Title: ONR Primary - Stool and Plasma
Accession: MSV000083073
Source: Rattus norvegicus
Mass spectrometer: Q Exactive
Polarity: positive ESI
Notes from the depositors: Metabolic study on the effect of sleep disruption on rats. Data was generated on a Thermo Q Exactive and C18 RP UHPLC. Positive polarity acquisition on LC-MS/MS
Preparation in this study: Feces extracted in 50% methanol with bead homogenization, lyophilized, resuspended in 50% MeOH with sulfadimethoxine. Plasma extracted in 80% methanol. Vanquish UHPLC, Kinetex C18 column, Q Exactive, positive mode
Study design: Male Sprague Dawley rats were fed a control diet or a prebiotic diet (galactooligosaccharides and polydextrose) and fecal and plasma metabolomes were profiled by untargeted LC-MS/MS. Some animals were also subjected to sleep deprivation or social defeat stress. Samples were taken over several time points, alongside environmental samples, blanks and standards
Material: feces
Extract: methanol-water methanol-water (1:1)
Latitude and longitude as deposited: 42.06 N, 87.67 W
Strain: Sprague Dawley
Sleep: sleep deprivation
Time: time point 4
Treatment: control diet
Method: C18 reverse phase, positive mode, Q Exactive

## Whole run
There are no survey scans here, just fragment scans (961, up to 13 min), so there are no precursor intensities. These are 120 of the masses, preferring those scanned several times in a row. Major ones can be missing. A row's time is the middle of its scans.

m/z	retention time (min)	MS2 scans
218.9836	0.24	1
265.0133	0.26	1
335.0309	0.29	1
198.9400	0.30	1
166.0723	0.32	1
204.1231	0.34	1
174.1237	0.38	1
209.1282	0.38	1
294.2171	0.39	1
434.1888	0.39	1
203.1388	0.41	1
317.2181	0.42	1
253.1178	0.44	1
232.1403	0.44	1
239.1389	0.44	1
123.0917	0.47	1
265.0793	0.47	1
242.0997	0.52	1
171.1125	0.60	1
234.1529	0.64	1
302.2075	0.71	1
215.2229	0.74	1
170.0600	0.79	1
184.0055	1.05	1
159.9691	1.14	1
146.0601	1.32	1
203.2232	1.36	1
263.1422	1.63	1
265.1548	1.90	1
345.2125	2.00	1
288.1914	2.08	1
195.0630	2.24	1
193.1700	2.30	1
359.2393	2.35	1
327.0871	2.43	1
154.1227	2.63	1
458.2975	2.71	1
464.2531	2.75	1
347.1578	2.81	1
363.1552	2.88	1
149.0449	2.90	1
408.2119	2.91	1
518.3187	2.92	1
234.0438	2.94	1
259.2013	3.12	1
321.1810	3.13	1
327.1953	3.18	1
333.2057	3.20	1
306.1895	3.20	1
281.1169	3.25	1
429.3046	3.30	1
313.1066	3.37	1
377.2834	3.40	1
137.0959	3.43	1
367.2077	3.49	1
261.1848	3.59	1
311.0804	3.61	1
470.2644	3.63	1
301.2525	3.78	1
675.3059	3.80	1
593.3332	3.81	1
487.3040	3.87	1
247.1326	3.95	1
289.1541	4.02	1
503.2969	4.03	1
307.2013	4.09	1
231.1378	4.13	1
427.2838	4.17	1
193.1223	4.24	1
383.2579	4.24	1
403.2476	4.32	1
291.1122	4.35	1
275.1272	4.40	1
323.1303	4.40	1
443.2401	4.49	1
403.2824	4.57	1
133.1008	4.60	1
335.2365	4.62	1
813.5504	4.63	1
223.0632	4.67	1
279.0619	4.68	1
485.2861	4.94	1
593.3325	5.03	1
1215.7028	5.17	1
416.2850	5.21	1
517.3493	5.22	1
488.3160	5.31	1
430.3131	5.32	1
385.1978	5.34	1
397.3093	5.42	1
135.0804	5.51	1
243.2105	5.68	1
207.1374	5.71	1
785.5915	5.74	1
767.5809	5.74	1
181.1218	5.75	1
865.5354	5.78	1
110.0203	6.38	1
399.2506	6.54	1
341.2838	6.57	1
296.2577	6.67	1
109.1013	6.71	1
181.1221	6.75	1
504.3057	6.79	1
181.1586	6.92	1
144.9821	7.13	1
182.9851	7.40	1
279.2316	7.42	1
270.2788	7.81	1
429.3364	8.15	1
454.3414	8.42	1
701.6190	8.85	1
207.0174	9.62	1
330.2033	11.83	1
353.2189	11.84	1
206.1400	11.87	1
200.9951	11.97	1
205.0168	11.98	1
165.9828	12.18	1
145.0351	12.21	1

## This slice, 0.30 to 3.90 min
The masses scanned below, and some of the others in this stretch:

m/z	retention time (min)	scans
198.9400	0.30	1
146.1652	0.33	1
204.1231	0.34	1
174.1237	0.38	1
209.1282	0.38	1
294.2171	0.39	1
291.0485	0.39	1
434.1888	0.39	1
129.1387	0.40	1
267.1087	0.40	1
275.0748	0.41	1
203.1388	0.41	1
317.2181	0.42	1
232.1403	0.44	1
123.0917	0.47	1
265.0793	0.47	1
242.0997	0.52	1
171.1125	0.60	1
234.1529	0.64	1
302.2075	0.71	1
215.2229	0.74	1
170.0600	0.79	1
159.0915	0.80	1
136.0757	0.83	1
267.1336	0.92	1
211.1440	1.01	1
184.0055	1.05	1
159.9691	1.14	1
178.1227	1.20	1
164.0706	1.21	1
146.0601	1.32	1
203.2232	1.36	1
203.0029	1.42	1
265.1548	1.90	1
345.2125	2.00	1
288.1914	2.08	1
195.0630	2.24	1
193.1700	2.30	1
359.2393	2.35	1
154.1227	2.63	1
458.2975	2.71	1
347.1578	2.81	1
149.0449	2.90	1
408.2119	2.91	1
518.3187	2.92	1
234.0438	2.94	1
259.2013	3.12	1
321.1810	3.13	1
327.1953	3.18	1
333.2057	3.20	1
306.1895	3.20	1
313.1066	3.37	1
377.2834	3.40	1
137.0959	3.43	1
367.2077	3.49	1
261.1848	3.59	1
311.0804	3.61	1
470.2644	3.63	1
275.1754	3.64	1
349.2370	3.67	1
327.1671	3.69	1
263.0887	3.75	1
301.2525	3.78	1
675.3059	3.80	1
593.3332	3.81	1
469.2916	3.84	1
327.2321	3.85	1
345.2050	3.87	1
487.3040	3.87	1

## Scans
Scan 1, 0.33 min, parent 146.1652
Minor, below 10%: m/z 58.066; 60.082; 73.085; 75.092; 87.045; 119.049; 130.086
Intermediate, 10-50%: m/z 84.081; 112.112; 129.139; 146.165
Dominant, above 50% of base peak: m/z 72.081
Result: Level 2: spermidine | C7H19N3 | [M+H]+ | NCCCCNCCCN.
Peak formulas, by exact mass:
- m/z 58.066 C3H8N+ (loss of C4H12N2)
- m/z 72.081 C4H10N+ from *CCCCN
- m/z 75.092 C3H11N2+ (loss of C4H9N)
- m/z 129.139 C7H17N2+ (loss of NH3)
- m/z 146.165 precursor

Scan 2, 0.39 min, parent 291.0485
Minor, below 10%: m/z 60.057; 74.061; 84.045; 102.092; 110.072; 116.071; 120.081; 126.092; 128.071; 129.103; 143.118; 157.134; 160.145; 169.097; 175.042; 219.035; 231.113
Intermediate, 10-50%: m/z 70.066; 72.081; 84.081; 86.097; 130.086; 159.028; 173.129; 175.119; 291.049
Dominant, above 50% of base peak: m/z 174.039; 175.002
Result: Tentative composition C10H12KN4O4+. Another ion of the same compound would help confirm this. Estimated probability 0.59.
Peak formulas, by exact mass:
- m/z 70.066 C4H8N+
- m/z 72.081 C4H10N+
- m/z 74.061 C3H8NO+
- m/z 84.045 C4H6NO+
- m/z 84.081 C5H10N+
- m/z 110.072 C5H8N3+
- m/z 116.071 C5H10NO2+
- m/z 120.081 C8H10N+
- m/z 126.092 C7H12NO+
- m/z 128.071 C6H10NO2+
- m/z 174.039 C4H6N4O4+•
- m/z 291.049 precursor

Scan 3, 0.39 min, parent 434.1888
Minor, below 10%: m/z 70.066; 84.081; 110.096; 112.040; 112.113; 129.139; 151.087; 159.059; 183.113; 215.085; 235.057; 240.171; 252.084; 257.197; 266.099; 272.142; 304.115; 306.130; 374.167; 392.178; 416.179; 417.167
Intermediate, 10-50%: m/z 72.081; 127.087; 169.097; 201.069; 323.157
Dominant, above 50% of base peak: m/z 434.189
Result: Ion C17H32N5O4S2+, likely [M+H]+ of C17H31N5O4S2; structure open. Estimated probability 0.87. Class: Carboxylic acids and derivatives.
Peak formulas, by exact mass:
- m/z 70.066 C4H8N+
- m/z 72.081 C4H10N+
- m/z 84.081 C5H10N+
- m/z 110.096 C7H12N+
- m/z 112.040 C5H6NO2+
- m/z 112.113 C7H14N+
- m/z 127.087 C6H11N2O+
- m/z 129.139 C7H17N2+
- m/z 151.087 C8H11N2O+
- m/z 159.059 C6H11N2OS+
- m/z 169.097 C8H13N2O2+
- m/z 183.113 C9H15N2O2+
- m/z 215.085 C9H15N2O2S+
- m/z 240.171 C12H22N3O2+
- m/z 257.197 C12H25N4O2+
- m/z 266.099 C9H20N3O2S2+
- m/z 304.115 C12H22N3O2S2+
- m/z 323.157 C12H27N4O2S2+
- m/z 416.179 C17H30N5O3S2+ (loss of H2O)
- m/z 434.189 precursor

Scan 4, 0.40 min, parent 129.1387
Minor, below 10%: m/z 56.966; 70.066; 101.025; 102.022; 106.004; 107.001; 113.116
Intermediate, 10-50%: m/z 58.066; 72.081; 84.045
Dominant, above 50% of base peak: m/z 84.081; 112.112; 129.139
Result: Elutes with scan 1, and together they fit one molecule, C7H19N3, as [M+H]+ there and [M+H-NH3]+ here. So this ion is probably C7H17N2+.
Peak formulas, by exact mass:
- m/z 58.066 C3H8N+ (loss of C4H9N)
- m/z 72.081 C4H10N+ (loss of C3H7N)
- m/z 84.081 C5H10N+ (loss of C2H7N)
- m/z 112.112 C7H14N+ (loss of NH3)
- m/z 129.139 precursor
Structure candidates for C7H16N2 [M+H]+, most likely first:
- 13% 3-pyrrolidin-1-ylpropan-1-amine, NCCCN1CCCC1
- 5% 1,5-diazonane, C1CCNCCCNC1
- 82% other

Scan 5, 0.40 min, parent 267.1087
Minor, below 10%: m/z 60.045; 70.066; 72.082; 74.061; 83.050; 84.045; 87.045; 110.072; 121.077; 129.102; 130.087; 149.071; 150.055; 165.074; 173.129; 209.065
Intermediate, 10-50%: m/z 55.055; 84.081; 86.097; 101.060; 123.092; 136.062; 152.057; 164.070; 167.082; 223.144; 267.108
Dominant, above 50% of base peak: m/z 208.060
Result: Ranked ion formulas (unconfirmed): C11H15N4O4+ 0.72. The first would be C11H14N4O4 as [M+H]+. If C11H15N4O4+: assigned ions: 208.060 C10H10NO4+, 167.082 C8H11N2O2+, 164.070 C9H10NO2+, 150.055 C8H8NO2+, 149.071 C8H9N2O+, 130.087 C6H12NO2+, 123.092 C7H11N2+, 121.077 C7H9N2+, 110.072 C5H8N3+, 101.060 C5H9O2+, 86.097 C5H12N+, 84.081 C5H10N+, 83.050 C5H7O+, 72.082 C4H10N+, 70.066 C4H8N+, 60.045 C2H6NO+, 55.055 C4H7+.

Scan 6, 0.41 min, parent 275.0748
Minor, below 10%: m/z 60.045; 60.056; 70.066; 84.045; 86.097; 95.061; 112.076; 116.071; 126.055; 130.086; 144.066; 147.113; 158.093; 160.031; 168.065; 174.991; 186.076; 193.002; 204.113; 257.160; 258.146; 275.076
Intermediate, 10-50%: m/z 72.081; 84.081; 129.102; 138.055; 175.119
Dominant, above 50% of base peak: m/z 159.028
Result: [M+Na]+ of C10H12N4O4, probably Deoxyinosine, O=c1[nH]cnc2c1ncn2C1CC(O)C(CO)O1. Estimated probability 0.71.
Peak formulas, by exact mass:
- m/z 70.066 C4H8N+
- m/z 72.081 C4H10N+
- m/z 84.045 C4H6NO+
- m/z 84.081 C5H10N+
- m/z 126.055 C6H8NO2+
- m/z 138.055 C7H8NO2+
- m/z 144.066 C6H10NO3+
- m/z 159.028 C5H4N4NaO+
- m/z 275.076 precursor
Structure candidates for C10H12N4O4 [M+Na]+, most likely first:
- 71% Deoxyinosine, O=c1[nH]cnc2c1ncn2C1CC(O)C(CO)O1
- 29% other

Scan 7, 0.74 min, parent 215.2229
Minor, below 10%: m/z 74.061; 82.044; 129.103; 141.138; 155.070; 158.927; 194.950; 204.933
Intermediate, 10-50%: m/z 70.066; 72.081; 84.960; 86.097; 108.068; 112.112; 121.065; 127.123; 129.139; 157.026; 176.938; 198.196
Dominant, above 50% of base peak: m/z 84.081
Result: Tentative composition C11H27N4+. The call may need more than this one scan. Estimated probability 0.84.
Peak formulas, by exact mass:
- m/z 70.066 C4H8N+
- m/z 72.081 C4H10N+
- m/z 84.081 C5H10N+
- m/z 86.097 C5H12N+
- m/z 112.112 C7H14N+
- m/z 127.123 C7H15N2+ (loss of C4H12N2)
- m/z 129.139 C7H17N2+ (loss of C4H10N2)
- m/z 141.138 C8H17N2+ (loss of C3H10N2)
- m/z 198.196 C11H24N3+ (loss of NH3)
Structure candidates for C11H26N4 [M+H]+, most likely first:
- 16% C=NCCCNCCCCNCCCN
- 4% 1,4,8,12-tetrazacyclopentadecane, C1CNCCCNCCNCCCNC1
- 3% 1,4,7,11-tetrazacyclopentadecane, C1CCNCCNCCNCCCNC1
- 77% other

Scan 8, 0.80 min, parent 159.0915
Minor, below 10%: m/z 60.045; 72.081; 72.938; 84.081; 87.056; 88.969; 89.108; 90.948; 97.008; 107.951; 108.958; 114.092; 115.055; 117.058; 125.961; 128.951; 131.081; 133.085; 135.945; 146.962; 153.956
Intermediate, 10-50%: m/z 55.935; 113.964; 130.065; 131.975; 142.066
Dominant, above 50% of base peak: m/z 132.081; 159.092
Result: Ion formula C10H11N2+; adduct and structure open. Estimated probability 0.96.
Peak formulas, by exact mass:
- m/z 130.065 C9H8N+ (loss of CH3N)
- m/z 132.081 C9H10N+ (loss of HCN)
- m/z 142.066 C10H8N+ (loss of NH3)
- m/z 159.092 precursor

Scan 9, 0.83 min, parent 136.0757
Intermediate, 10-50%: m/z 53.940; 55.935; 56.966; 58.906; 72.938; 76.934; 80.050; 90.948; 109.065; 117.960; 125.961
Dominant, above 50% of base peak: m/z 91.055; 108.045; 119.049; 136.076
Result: Ion formula C8H10NO+; adduct and structure open. Estimated probability 1.00.
Peak formulas, by exact mass:
- m/z 80.050 C5H6N+ (loss of C3H4O)
- m/z 91.055 C7H7+ (loss of CH3NO)
- m/z 108.045 C6H6NO+ (loss of C2H4)
- m/z 109.065 C7H9O+ (loss of HCN)
- m/z 119.049 C8H7O+ (loss of NH3)
- m/z 136.076 precursor

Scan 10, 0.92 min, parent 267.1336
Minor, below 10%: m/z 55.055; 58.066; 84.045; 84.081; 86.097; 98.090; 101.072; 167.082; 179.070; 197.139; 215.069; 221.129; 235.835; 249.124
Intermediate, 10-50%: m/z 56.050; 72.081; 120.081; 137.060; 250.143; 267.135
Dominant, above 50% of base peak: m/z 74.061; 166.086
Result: [M+H]+ of H-Thr-Phe-OH (C13H18N2O4); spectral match. C(=O)(NC(Cc1ccccc1)C(=O)O)C(N)C(C)O. (Carboxylic acids and derivatives).
Peak formulas, by exact mass:
- m/z 56.050 C3H6N+
- m/z 58.066 C3H8N+
- m/z 72.081 C4H10N+
- m/z 74.061 C3H8NO+
- m/z 84.045 C4H6NO+
- m/z 84.081 C5H10N+
- m/z 86.097 C5H12N+
- m/z 101.072 C4H9N2O+
- m/z 120.081 C8H10N+ phenylalanine immonium
- m/z 137.060 C8H9O2+
- m/z 166.086 C9H12NO2+ from *NC(Cc1ccccc1)C(=O)O
- m/z 221.129 C12H17N2O2+ (loss of CH2O2)
- m/z 249.124 C13H17N2O3+ (loss of H2O)
- m/z 267.135 precursor

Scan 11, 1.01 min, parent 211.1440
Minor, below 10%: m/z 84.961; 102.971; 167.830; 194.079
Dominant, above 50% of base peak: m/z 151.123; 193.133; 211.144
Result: Ion C11H19N2O2+, likely [M+H]+ of C11H18N2O2; structure open. Estimated probability 0.91.
Peak formulas, by exact mass:
- m/z 151.123 C9H15N2+ (loss of C2H4O2)
- m/z 193.133 C11H17N2O+ (loss of H2O)
- m/z 211.144 precursor

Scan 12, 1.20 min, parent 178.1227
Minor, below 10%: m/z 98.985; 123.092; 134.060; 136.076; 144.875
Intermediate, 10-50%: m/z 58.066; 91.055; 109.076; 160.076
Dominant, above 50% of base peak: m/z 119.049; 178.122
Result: Ion C11H16NO+, likely [M+H]+ of C11H15NO; structure open. Estimated probability 0.93.
Peak formulas, by exact mass:
- m/z 58.066 C3H8N+
- m/z 91.055 C7H7+ (loss of C4H9NO)
- m/z 119.049 C8H7O+ (loss of C3H9N)
- m/z 134.060 C8H8NO+ (loss of C3H8)
- m/z 136.076 C8H10NO+ (loss of C3H6)
- m/z 178.122 precursor

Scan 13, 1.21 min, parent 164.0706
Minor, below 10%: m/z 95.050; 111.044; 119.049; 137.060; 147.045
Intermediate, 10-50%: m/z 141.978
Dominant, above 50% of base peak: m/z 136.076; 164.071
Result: Ion formula C9H10NO2+; adduct and structure open. Estimated probability 1.00.
Peak formulas, by exact mass:
- m/z 95.050 C6H7O+ (loss of C3H3NO)
- m/z 111.044 C6H7O2+ (loss of C3H3N)
- m/z 119.049 C8H7O+ (loss of CH3NO)
- m/z 136.076 C8H10NO+ (loss of CO)
- m/z 137.060 C8H9O2+ (loss of HCN)
- m/z 147.045 C9H7O2+ (loss of NH3)
- m/z 164.071 precursor
Structure candidates for C9H11NO3 [M+H-H2O]+, most likely first:
- 26% Tyrosine, NC(Cc1ccc(O)cc1)C(=O)O
- 5% o-Tyrosine, NC(Cc1ccccc1O)C(=O)O
- 69% other

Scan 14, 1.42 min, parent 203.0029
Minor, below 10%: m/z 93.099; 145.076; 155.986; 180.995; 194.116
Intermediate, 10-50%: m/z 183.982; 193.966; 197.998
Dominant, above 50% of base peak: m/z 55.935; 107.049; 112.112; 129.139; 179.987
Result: Low-mass fragments fit 107.049 C7H7O+.

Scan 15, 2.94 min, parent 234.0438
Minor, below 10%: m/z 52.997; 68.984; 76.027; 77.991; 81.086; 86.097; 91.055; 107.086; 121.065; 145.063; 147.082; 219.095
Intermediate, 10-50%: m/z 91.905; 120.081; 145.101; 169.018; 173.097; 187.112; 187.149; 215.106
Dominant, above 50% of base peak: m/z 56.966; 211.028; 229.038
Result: Probably not a sample metabolite as such: calcium adduct ion, CaC10H12NO3+. Estimated probability 0.85.

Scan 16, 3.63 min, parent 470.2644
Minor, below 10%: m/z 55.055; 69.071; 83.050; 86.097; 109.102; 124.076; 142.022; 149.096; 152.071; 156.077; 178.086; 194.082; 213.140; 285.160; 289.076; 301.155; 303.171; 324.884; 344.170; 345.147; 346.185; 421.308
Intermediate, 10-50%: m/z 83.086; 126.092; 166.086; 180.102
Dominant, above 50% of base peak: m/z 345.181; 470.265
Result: Tentative composition C26H36N3O5+. Possibly formed in the source. Estimated probability 0.83.
Peak formulas, by exact mass:
- m/z 55.055 C4H7+
- m/z 83.086 C6H11+
- m/z 126.092 C7H12NO+
- m/z 152.071 C8H10NO2+
- m/z 166.086 C9H12NO2+
- m/z 178.086 C10H12NO2+
- m/z 180.102 C10H14NO2+
- m/z 285.160 C17H21N2O2+
- m/z 301.155 C17H21N2O3+
- m/z 345.181 C19H25N2O4+
- m/z 470.265 precursor

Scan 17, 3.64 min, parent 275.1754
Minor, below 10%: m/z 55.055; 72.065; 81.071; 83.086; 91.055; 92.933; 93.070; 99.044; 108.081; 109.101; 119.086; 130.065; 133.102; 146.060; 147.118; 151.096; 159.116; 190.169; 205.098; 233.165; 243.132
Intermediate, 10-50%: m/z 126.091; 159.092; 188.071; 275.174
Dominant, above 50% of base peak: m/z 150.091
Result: Tentative composition C16H23N2O2+. Estimated probability 0.73.
Peak formulas, by exact mass:
- m/z 55.055 C4H7+
- m/z 83.086 C6H11+
- m/z 93.070 C7H9+
- m/z 108.081 C7H10N+
- m/z 126.091 C7H12NO+
- m/z 146.060 C9H8NO+
- m/z 150.091 C9H12NO+
- m/z 159.092 C10H11N2+
- m/z 188.071 C11H10NO2+ (loss of C5H13N)
- m/z 205.098 C11H13N2O2+ (loss of C5H10)
- m/z 233.165 C14H21N2O+ (loss of C2H2O)
- m/z 275.174 precursor

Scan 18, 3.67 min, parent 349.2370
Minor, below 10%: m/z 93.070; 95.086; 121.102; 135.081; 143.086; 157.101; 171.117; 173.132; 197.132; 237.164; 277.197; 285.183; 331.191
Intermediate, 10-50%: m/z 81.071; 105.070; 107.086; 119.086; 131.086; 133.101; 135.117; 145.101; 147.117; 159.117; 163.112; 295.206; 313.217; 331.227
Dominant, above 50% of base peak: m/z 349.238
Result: [M+H]+ of C21H32O4; a weak lead is Alfadolone, CC12CC(=O)C3C(CCC4CC(O)CCC43C)C1CCC2C(=O)CO or something close to it. Estimated probability 0.66.
Peak formulas, by exact mass:
- m/z 81.071 C6H9+
- m/z 93.070 C7H9+
- m/z 95.086 C7H11+
- m/z 105.070 C8H9+
- m/z 107.086 C8H11+
- m/z 119.086 C9H11+
- m/z 121.102 C9H13+
- m/z 131.086 C10H11+
- m/z 133.101 C10H13+
- m/z 135.081 C9H11O+
- m/z 135.117 C10H15+
- m/z 143.086 C11H11+
- m/z 145.101 C11H13+
- m/z 147.117 C11H15+
- m/z 157.101 C12H13+
- m/z 159.117 C12H15+
- m/z 163.112 C11H15O+
- m/z 171.117 C13H15+
- m/z 237.164 C18H21+
- m/z 277.197 C21H25+
- m/z 295.206 C21H27O+ (loss of 3 H2O)
- m/z 313.217 C21H29O2+ (loss of 2 H2O)
- m/z 331.227 C21H31O3+ (loss of H2O)
- m/z 349.238 precursor
Structure candidates for C21H32O4 [M+H]+, most likely first:
- 29% Alfadolone, CC12CC(=O)C3C(CCC4CC(O)CCC43C)C1CCC2C(=O)CO
- 20% CC(=O)C1(O)CCC2C3CCC4CC(O)CCC4(C)C3C(=O)CC21C
- 7% CC(=O)C1CCC2C3CCC4CC(O)C(O)CC4(C)C3C(=O)CC12C
- 44% other

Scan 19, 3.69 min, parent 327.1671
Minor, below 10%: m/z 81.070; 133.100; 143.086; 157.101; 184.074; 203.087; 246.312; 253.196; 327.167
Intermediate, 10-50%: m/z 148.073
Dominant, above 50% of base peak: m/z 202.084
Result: Tentative composition C17H24N2NaO3+. Estimated probability 0.69.
Peak formulas, by exact mass:
- m/z 81.070 C6H9+
- m/z 133.100 C10H13+
- m/z 143.086 C11H11+
- m/z 148.073 C7H11NNaO+
- m/z 157.101 C12H13+
- m/z 202.084 C10H13NNaO2+
- m/z 327.167 precursor

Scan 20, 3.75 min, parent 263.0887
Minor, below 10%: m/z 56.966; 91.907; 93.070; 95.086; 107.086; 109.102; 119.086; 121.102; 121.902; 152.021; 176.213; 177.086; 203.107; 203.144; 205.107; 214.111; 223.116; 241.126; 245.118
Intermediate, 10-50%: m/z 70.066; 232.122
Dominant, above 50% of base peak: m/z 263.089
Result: Low-mass fragments fit 119.086 C9H11+, 109.102 C8H13+, 107.086 C8H11+, 95.086 C7H11+, 93.070 C7H9+.

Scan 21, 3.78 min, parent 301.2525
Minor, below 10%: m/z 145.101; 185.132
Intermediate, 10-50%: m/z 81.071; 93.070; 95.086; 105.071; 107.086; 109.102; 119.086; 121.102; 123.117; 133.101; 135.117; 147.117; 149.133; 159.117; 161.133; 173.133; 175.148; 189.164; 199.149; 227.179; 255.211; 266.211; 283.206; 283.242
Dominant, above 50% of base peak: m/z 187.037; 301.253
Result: Ion formula C21H33O+; adduct and structure open. Estimated probability 0.99. Class: Steroids and steroid derivatives.
Peak formulas, by exact mass:
- m/z 81.071 C6H9+
- m/z 93.070 C7H9+
- m/z 95.086 C7H11+
- m/z 105.071 C8H9+
- m/z 107.086 C8H11+
- m/z 109.102 C8H13+
- m/z 119.086 C9H11+
- m/z 121.102 C9H13+
- m/z 123.117 C9H15+
- m/z 133.101 C10H13+
- m/z 135.117 C10H15+
- m/z 145.101 C11H13+
- m/z 147.117 C11H15+
- m/z 149.133 C11H17+
- m/z 159.117 C12H15+
- m/z 161.133 C12H17+
- m/z 173.133 C13H17+
- m/z 175.148 C13H19+
- m/z 185.132 C14H17+
- m/z 189.164 C14H21+
- m/z 199.149 C15H19+
- m/z 227.179 C17H23+ (loss of C4H10O)
- m/z 255.211 C19H27+ (loss of C2H6O)
- m/z 283.242 C21H31+ (loss of H2O)
- m/z 301.253 precursor
Structure candidates for C21H32O [M+H]+, most likely first:
- 9% CCC1CCC2C3=CC=C4CC(O)CCC4(C)C3CCC12C
- 6% Allylestrenol, C=CCC1(O)CCC2C3CCC4=CCCCC4C3CCC21C
- 85% other

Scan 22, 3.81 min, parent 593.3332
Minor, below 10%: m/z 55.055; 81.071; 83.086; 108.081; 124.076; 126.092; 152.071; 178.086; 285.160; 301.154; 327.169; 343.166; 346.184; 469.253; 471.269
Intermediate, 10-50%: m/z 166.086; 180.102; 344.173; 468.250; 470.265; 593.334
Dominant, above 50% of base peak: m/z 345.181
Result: [M+H]+ of C33H44N4O6; best candidate, uncertain: Urobilinogen, CCC1=C(C)C(Cc2[nH]c(Cc3[nH]c(CC4NC(=O)C(C)=C4CC)c(C)c3CCC(=O)O)c(CCC(=O)O)c2C)NC1=O. Estimated probability 0.54. Class: Tetrapyrroles and derivatives.
Peak formulas, by exact mass:
- m/z 55.055 C4H7+
- m/z 81.071 C6H9+
- m/z 83.086 C6H11+
- m/z 124.076 C7H10NO+
- m/z 126.092 C7H12NO+
- m/z 152.071 C8H10NO2+
- m/z 166.086 C9H12NO2+
- m/z 178.086 C10H12NO2+
- m/z 180.102 C10H14NO2+
- m/z 285.160 C17H21N2O2+
- m/z 343.166 C19H23N2O4+
- m/z 344.173 C19H24N2O4+•
- m/z 345.181 C19H25N2O4+
- m/z 468.250 C26H34N3O5+
- m/z 470.265 C26H36N3O5+
- m/z 593.334 precursor
Structure candidates for C33H44N4O6 [M+H]+, most likely first:
- 54% Urobilinogen, CCC1=C(C)C(Cc2[nH]c(Cc3[nH]c(CC4NC(=O)C(C)=C4CC)c(C)c3CCC(=O)O)c(CCC(=O)O)c2C)NC1=O
- 46% other

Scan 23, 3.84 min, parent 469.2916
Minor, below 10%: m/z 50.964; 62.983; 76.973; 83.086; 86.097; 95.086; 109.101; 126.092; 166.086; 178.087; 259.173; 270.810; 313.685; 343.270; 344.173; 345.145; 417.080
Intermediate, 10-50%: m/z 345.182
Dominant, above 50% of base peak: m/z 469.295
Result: Low-mass fragments fit 126.092 C7H12NO+, 109.101 C8H13+, 95.086 C7H11+, 83.086 C6H11+.

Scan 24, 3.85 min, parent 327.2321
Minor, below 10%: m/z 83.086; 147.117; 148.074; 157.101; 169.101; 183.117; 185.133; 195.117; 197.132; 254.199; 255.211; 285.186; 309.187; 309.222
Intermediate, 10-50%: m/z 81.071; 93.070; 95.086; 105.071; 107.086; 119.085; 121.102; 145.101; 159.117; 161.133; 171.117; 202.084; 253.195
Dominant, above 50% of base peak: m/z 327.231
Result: Ion formula C22H31O2+; adduct and structure open. Estimated probability 1.00.
Peak formulas, by exact mass:
- m/z 81.071 C6H9+
- m/z 83.086 C6H11+
- m/z 93.070 C7H9+
- m/z 95.086 C7H11+
- m/z 105.071 C8H9+
- m/z 107.086 C8H11+
- m/z 119.085 C9H11+
- m/z 121.102 C9H13+
- m/z 145.101 C11H13+
- m/z 147.117 C11H15+
- m/z 157.101 C12H13+
- m/z 159.117 C12H15+
- m/z 161.133 C12H17+
- m/z 169.101 C13H13+
- m/z 171.117 C13H15+
- m/z 183.117 C14H15+
- m/z 185.133 C14H17+
- m/z 195.117 C15H15+
- m/z 197.132 C15H17+
- m/z 255.211 C19H27+ (loss of C3H4O2)
- m/z 285.186 C19H25O2+ (loss of C3H6)
- m/z 309.222 C22H29O+ (loss of H2O)
- m/z 327.231 precursor

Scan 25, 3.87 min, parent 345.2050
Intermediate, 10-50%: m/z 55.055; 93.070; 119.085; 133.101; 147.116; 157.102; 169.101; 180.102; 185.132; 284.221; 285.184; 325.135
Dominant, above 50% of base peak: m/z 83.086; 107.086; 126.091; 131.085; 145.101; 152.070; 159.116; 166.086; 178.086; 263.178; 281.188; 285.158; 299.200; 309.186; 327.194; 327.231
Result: Tentative composition C21H29O4+.

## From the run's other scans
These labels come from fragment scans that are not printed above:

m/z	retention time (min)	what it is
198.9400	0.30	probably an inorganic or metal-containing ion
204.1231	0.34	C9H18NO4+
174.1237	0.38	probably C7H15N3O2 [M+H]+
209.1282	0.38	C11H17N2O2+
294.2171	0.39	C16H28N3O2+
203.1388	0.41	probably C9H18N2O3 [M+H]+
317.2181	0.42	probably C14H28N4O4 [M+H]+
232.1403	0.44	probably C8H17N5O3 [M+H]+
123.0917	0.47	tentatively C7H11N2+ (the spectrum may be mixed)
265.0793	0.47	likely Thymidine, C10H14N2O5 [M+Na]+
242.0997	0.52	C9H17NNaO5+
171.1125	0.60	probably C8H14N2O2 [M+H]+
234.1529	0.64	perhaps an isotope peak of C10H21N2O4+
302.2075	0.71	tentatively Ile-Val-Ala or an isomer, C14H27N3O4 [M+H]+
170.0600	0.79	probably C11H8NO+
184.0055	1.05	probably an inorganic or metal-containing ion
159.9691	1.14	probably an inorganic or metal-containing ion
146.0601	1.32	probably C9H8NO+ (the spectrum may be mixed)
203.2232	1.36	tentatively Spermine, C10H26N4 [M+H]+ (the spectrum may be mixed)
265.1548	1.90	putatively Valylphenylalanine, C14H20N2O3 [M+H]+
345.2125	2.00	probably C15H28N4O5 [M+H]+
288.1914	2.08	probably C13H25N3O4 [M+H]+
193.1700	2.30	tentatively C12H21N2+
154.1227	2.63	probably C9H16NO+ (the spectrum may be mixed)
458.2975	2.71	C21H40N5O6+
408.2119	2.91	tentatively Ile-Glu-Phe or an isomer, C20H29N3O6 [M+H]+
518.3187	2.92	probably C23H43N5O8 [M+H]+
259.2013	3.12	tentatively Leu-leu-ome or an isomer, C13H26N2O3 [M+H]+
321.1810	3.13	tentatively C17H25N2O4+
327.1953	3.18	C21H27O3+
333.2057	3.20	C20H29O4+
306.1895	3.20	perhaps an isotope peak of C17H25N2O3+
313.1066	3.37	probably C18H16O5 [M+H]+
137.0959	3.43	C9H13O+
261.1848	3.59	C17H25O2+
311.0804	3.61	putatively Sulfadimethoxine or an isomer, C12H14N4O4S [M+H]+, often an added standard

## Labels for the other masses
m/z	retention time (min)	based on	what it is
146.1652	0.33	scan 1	putatively spermidine, C7H19N3 [M+H]+
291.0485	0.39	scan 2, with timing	probably [M+K]+ of the molecule that gives 275.0748 (likely Deoxyinosine)
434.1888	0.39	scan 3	probably C17H31N5O4S2 [M+H]+
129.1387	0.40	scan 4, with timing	probably [M+H-NH3]+ of the molecule that gives 146.1652 (putatively spermidine)
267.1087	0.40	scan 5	unlabelled
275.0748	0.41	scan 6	likely Deoxyinosine, C10H12N4O4 [M+Na]+
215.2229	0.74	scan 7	tentatively C11H27N4+
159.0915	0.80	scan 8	C10H11N2+
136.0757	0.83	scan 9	C8H10NO+
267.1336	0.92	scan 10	putatively H-Thr-Phe-OH, C13H18N2O4 [M+H]+
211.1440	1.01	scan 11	probably C11H18N2O2 [M+H]+
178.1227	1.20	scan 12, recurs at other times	probably C11H15NO [M+H]+ (perhaps background, or a peak's tail)
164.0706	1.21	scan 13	C9H10NO2+
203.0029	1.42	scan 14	unlabelled
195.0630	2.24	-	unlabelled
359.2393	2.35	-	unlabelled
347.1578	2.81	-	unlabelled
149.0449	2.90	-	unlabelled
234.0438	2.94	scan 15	probably a calcium adduct ion
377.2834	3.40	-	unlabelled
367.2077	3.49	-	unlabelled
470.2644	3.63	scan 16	tentatively C26H36N3O5+
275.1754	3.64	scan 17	tentatively C16H23N2O2+
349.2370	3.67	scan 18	tentatively Alfadolone or an isomer, C21H32O4 [M+H]+
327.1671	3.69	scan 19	tentatively C17H24N2NaO3+
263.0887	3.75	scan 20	unlabelled
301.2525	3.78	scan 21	C21H33O+
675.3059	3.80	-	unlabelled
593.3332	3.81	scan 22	tentatively Urobilinogen, C33H44N4O6 [M+H]+
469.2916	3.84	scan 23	unlabelled
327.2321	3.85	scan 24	C22H31O2+
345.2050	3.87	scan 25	tentatively C21H29O4+
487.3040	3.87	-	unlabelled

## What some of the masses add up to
- At 0.33 min, 2 masses probably come from one molecule, putatively spermidine (C7H19N3): 146.1652 [M+H]+ and 129.1387 [M+H-NH3]+.
- At 0.41 min, 2 masses probably come from one molecule, likely Deoxyinosine (C10H12N4O4): 275.0748 [M+Na]+ and 291.0485 [M+K]+.